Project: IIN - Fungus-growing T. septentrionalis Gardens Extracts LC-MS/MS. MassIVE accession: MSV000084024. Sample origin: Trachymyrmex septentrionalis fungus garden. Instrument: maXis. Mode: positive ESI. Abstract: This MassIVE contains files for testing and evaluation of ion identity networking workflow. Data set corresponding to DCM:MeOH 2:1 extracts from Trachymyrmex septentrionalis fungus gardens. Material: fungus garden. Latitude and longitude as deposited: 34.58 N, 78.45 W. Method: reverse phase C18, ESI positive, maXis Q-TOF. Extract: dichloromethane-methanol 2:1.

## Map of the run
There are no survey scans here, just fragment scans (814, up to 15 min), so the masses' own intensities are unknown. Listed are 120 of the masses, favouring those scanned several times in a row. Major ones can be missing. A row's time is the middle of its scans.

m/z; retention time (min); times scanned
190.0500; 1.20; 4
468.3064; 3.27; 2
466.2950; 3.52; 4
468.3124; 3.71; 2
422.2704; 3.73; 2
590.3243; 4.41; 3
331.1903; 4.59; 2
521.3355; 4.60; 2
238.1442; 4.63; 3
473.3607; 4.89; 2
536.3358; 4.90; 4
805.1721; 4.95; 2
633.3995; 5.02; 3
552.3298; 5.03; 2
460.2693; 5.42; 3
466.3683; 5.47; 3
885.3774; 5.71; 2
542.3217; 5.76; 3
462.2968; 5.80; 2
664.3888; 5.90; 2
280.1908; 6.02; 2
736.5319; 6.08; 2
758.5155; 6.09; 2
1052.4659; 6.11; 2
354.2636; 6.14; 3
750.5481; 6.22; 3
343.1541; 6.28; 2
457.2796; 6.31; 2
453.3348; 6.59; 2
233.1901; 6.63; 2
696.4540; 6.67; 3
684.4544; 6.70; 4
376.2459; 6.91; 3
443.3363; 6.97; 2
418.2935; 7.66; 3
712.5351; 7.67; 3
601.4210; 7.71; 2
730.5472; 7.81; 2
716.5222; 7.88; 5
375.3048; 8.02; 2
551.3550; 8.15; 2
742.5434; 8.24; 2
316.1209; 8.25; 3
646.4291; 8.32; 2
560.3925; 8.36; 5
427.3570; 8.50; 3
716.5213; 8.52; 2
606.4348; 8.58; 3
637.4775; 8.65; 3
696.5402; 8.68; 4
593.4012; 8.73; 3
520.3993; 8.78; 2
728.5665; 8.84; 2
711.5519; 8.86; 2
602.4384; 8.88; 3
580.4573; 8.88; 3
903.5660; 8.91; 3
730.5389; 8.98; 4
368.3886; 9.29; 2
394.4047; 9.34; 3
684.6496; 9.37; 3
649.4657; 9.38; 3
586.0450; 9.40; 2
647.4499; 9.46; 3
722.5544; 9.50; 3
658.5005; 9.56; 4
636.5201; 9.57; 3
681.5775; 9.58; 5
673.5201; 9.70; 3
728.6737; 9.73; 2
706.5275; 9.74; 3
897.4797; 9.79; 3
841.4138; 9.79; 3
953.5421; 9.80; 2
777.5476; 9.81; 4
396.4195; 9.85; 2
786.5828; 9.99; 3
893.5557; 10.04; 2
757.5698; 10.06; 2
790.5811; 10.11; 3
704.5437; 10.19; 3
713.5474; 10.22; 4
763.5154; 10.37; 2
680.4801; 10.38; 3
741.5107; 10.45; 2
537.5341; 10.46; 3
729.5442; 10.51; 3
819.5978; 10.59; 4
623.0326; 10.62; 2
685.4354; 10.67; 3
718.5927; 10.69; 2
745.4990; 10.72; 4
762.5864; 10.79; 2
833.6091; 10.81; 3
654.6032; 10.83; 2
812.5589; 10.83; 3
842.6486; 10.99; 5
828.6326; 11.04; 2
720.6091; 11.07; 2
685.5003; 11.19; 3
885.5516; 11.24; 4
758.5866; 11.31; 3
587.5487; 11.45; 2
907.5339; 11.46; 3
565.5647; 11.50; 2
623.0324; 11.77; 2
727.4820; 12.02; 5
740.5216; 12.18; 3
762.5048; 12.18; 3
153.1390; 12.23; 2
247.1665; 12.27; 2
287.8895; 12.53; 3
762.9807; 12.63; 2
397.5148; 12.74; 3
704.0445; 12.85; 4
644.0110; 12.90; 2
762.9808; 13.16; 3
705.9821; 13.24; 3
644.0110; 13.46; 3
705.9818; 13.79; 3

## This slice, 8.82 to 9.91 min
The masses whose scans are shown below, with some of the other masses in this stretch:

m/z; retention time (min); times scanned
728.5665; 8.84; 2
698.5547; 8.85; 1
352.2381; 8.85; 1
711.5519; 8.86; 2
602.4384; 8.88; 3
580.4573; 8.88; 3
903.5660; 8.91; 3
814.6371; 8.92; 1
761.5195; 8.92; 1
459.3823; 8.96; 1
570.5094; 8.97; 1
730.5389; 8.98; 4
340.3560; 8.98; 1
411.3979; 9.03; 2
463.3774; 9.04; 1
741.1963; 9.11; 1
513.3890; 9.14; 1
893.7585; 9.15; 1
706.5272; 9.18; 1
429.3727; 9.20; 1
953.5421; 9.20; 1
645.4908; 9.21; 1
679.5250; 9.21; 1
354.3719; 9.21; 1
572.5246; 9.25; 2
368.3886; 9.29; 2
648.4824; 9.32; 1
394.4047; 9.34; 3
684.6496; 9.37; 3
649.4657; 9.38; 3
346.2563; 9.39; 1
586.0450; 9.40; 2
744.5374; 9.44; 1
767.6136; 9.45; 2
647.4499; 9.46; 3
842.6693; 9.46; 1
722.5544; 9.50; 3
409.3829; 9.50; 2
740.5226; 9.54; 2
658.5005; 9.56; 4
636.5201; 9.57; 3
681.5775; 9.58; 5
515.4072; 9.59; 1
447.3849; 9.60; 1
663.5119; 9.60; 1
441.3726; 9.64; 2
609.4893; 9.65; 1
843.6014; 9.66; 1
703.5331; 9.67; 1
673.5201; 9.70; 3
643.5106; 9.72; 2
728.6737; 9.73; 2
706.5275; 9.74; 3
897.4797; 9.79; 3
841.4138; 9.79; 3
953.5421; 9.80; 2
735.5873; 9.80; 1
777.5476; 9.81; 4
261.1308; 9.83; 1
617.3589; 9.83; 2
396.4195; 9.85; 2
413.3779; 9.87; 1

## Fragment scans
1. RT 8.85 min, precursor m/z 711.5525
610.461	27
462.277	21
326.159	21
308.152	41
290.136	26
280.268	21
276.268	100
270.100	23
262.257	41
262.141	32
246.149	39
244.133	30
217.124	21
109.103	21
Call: Best ion formula, uncertain: C41H76NO8+. The selected precursor is its M+1 isotope peak.

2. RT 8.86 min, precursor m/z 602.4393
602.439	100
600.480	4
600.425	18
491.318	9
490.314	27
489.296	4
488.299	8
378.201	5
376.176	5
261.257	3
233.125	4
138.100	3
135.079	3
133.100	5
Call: Best ion formula, uncertain: C34H61NNaO6+. A better scan would help confirm this.

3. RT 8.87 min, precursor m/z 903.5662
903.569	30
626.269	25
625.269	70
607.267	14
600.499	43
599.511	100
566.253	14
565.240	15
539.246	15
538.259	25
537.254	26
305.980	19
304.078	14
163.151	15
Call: Best ion formula, uncertain: C55H75N4O7+. A better scan would help confirm this.
Structure candidates for C55H74N4O7 [M+H]+, most likely first:
C=Cc1c(C)c2cc3nc(c4c5nc(cc6[nH]c(cc1[nH]2)c(C)c6CC)C(C)=C5C(=O)OC4(O)C(=O)OC)C(CCC(=O)OCC=C(C)CCCC(C)CCCC(C)CCCC(C)C)C3C, p=11%
C=Cc1c(C)c2cc3nc(c4c5nc(cc6[nH]c(cc1[nH]2)c(C)c6CC)C(C)=C5C1(O)OOC41C(=O)OC)C(CCC(=O)OCC=C(C)CCCC(C)CCCC(C)CCCC(C)C)C3C, p=4%
none of these, p=85%

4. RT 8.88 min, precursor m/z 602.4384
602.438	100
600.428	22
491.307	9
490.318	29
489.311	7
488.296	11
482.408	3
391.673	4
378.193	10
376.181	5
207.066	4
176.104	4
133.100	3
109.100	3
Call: Best ion formula, uncertain: C34H61NNaO6+. A better scan would help confirm this.

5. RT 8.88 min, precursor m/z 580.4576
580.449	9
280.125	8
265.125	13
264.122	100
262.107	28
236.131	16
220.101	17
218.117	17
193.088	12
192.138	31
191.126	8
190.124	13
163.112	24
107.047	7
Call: Best ion formula, uncertain: C34H62NO6+. This ion alone may not settle the call.

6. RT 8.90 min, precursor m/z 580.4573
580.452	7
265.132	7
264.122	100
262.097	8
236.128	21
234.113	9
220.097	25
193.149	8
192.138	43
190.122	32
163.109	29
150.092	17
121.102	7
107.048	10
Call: Fragments with one fitting formula: 150.092 C9H12NO+, 121.102 C9H13+.

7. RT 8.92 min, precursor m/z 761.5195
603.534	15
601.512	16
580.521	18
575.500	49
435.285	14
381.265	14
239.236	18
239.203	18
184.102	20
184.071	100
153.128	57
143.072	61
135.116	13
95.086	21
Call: Fragments with one fitting formula: 153.128 C10H17O+, 95.086 C7H11+.

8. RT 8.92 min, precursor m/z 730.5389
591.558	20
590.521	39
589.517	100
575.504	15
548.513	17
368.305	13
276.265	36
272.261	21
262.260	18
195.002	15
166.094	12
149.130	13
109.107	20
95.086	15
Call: Best ion formula, uncertain: C40H77NO8P+. Class: Glycerophospholipids.

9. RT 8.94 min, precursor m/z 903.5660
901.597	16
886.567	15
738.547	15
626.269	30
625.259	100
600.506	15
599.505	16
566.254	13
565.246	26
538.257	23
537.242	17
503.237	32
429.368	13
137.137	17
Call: Best ion formula, uncertain: C55H75N4O7+. A better scan would help confirm this.
Structure candidates for C55H74N4O7 [M+H]+, most likely first:
C=Cc1c(C)c2cc3nc(c4c5nc(cc6[nH]c(cc1[nH]2)c(C)c6CC)C(C)=C5C(=O)OC4(O)C(=O)OC)C(CCC(=O)OCC=C(C)CCCC(C)CCCC(C)CCCC(C)C)C3C, p=11%
C=Cc1c(C)c2cc3nc(c4c5nc(cc6[nH]c(cc1[nH]2)c(C)c6CC)C(C)=C5C1(O)OOC41C(=O)OC)C(CCC(=O)OCC=C(C)CCCC(C)CCCC(C)CCCC(C)C)C3C, p=4%
none of these, p=85%

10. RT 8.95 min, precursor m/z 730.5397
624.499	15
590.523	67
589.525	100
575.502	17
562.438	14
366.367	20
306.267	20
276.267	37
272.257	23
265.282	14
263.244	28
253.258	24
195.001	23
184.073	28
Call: Best ion formula, uncertain: C40H77NO8P+. Class: Glycerophospholipids.

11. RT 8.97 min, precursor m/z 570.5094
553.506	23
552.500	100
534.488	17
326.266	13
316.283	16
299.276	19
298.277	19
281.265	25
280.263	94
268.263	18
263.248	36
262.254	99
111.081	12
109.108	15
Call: Assigned product ions: 552.500 C34H66NO4+, 280.263 C18H34NO+, 268.263 C17H34NO+, 262.254 C18H32N+. Likely formula C34H67NO5 ([M+H]+, ion C34H68NO5+).

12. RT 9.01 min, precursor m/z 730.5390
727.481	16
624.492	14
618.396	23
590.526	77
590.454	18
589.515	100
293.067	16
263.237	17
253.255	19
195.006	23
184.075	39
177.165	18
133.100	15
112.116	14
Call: Best ion formula, uncertain: C40H77NO8P+. Class: Glycerophospholipids.

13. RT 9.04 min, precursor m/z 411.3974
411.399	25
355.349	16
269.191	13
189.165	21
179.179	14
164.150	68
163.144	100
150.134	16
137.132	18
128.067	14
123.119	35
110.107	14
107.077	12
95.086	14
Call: Fragments with one fitting formula: 137.132 C10H17+, 95.086 C7H11+.

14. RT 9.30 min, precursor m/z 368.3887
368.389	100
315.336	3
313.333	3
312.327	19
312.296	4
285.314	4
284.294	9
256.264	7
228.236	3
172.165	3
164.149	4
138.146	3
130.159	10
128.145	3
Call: Best ion formula, uncertain: C24H50NO+.

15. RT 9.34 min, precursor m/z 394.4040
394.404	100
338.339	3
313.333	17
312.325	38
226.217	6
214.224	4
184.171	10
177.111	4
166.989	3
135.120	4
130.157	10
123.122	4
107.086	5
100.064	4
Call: Best ion formula, uncertain: C26H52NO+.

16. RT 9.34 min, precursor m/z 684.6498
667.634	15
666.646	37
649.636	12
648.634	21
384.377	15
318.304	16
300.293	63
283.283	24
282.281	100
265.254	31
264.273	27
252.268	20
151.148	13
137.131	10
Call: Ion formula C42H86NO5+; adduct and structure open. A better scan would help confirm this.

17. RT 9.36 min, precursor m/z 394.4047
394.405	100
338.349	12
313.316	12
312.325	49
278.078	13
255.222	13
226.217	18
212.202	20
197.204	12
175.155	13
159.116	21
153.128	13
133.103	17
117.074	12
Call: Best ion formula, uncertain: C26H52NO+.

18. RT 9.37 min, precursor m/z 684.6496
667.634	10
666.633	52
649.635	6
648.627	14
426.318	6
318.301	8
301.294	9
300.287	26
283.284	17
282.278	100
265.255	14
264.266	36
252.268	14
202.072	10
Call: Ion formula C42H86NO5+; adduct and structure open. A better scan would help confirm this.

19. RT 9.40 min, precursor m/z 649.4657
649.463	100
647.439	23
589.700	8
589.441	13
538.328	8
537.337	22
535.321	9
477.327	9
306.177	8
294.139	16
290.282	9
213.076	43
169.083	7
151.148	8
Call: Neutral losses: C2H4O2 to 589.441.

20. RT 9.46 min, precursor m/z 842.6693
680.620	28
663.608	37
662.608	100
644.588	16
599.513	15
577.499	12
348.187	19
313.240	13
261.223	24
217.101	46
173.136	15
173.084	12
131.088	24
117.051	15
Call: Fragments: 663.608 C46H79O2+, 662.608 C42H80NO4+, 217.101 C17H13+. Probably HexCer 42:2;O4, C48H91NO10, as [M+H]+.

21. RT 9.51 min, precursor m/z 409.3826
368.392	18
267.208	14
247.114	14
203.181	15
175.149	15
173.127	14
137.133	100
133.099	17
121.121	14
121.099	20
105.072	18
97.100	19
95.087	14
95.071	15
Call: Best ion formula, uncertain: C30H49+. Some main peaks are unassigned, so the spectrum may be mixed.

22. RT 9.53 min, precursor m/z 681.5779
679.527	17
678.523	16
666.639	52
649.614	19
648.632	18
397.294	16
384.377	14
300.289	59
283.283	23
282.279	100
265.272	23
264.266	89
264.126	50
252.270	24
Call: Best ion formula, uncertain: C40H77N2O6+.

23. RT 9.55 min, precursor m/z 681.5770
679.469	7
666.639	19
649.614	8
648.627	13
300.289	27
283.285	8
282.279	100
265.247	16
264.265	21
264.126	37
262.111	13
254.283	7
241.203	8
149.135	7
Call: Best ion formula, uncertain: C40H77N2O6+.

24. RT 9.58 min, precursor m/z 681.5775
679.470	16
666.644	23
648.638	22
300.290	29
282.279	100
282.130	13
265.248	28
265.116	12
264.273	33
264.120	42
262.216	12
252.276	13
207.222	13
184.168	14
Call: Best ion formula, uncertain: C40H77N2O6+. A better scan would help confirm this.

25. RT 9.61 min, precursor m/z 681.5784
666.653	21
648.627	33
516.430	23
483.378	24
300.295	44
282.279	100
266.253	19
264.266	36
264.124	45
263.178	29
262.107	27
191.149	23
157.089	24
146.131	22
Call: Best ion formula, uncertain: C40H77N2O6+. A better scan would help confirm this.

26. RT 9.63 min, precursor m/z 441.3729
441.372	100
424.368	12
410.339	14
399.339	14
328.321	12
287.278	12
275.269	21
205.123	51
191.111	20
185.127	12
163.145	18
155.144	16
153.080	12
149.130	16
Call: Fragment formulas: 205.123 C13H17O2+, 155.144 C10H19O+. Best ion formula, uncertain: C30H49O2+. Some main peaks are unassigned, so the spectrum may be mixed.

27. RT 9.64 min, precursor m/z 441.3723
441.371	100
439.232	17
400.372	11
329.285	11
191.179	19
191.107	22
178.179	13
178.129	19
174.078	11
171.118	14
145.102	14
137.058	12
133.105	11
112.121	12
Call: Best ion formula, uncertain: C30H49O2+.

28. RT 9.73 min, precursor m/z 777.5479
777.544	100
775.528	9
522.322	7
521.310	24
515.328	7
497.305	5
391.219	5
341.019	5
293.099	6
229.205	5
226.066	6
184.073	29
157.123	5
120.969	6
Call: Fragments with one fitting formula: 157.123 C9H17O2+.

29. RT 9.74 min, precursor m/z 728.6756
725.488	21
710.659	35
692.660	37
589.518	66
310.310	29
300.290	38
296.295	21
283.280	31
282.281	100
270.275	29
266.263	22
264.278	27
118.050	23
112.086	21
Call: A weak lead: Cer 44:0;O5, C44H89NO6, [M+H]+.

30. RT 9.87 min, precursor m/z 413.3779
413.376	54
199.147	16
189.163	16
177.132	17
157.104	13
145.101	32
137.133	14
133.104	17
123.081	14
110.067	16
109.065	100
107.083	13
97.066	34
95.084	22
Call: Peaks explained: 145.101 C11H13+, 109.065 C7H9O+. Best ion formula, uncertain: C29H49O+. Class: Steroids and steroid derivatives.

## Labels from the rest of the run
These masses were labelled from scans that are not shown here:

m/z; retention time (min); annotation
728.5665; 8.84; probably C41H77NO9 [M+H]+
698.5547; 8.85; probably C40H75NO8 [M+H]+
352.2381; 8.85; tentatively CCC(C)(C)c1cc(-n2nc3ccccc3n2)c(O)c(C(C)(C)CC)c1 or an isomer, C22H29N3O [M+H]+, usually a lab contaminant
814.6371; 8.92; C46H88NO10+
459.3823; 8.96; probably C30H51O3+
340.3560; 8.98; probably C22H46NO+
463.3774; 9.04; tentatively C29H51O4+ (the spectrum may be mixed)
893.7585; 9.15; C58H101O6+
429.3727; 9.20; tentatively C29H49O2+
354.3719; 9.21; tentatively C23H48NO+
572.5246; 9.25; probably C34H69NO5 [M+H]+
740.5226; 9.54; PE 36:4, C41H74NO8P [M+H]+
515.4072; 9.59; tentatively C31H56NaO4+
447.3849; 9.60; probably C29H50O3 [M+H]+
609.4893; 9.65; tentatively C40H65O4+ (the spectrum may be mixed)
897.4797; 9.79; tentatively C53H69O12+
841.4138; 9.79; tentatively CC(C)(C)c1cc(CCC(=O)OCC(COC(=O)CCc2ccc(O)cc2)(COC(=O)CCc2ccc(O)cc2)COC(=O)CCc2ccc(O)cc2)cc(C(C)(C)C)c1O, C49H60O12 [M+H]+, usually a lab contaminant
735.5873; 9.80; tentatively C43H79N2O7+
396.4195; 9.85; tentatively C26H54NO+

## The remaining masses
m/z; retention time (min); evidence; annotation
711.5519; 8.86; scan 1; perhaps an isotope peak of C41H76NO8+
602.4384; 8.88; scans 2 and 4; tentatively C34H61NNaO6+
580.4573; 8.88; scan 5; tentatively C34H62NO6+
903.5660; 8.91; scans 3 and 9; tentatively C55H75N4O7+
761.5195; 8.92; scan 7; unknown
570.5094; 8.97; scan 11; probably C34H67NO5 [M+H]+
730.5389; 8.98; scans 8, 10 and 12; tentatively C40H77NO8P+
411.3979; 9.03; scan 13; unknown
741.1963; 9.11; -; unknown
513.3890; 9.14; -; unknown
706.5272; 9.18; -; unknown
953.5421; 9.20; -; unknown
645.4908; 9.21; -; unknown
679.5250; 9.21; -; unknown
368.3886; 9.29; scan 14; tentatively C24H50NO+
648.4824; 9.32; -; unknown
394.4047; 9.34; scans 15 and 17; tentatively C26H52NO+
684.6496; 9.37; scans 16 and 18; probably C42H86NO5+
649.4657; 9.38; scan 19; unknown
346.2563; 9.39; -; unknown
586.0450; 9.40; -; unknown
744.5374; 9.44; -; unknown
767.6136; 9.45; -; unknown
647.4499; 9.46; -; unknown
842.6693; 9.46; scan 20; likely HexCer 42:2;O4, C48H91NO10 [M+H]+
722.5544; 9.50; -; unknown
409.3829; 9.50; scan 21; tentatively C30H49+ (the spectrum may be mixed)
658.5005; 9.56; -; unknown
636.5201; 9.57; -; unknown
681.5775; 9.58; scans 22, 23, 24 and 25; tentatively C40H77N2O6+
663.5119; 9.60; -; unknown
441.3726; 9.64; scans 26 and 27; tentatively C30H49O2+ (the spectrum may be mixed)
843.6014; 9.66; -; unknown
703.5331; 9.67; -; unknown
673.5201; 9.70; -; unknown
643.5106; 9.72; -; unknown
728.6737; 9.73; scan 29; tentatively Cer 44:0;O5, C44H89NO6 [M+H]+
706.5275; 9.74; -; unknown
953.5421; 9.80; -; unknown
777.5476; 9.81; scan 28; unknown
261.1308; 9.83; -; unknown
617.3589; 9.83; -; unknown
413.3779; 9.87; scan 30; tentatively C29H49O+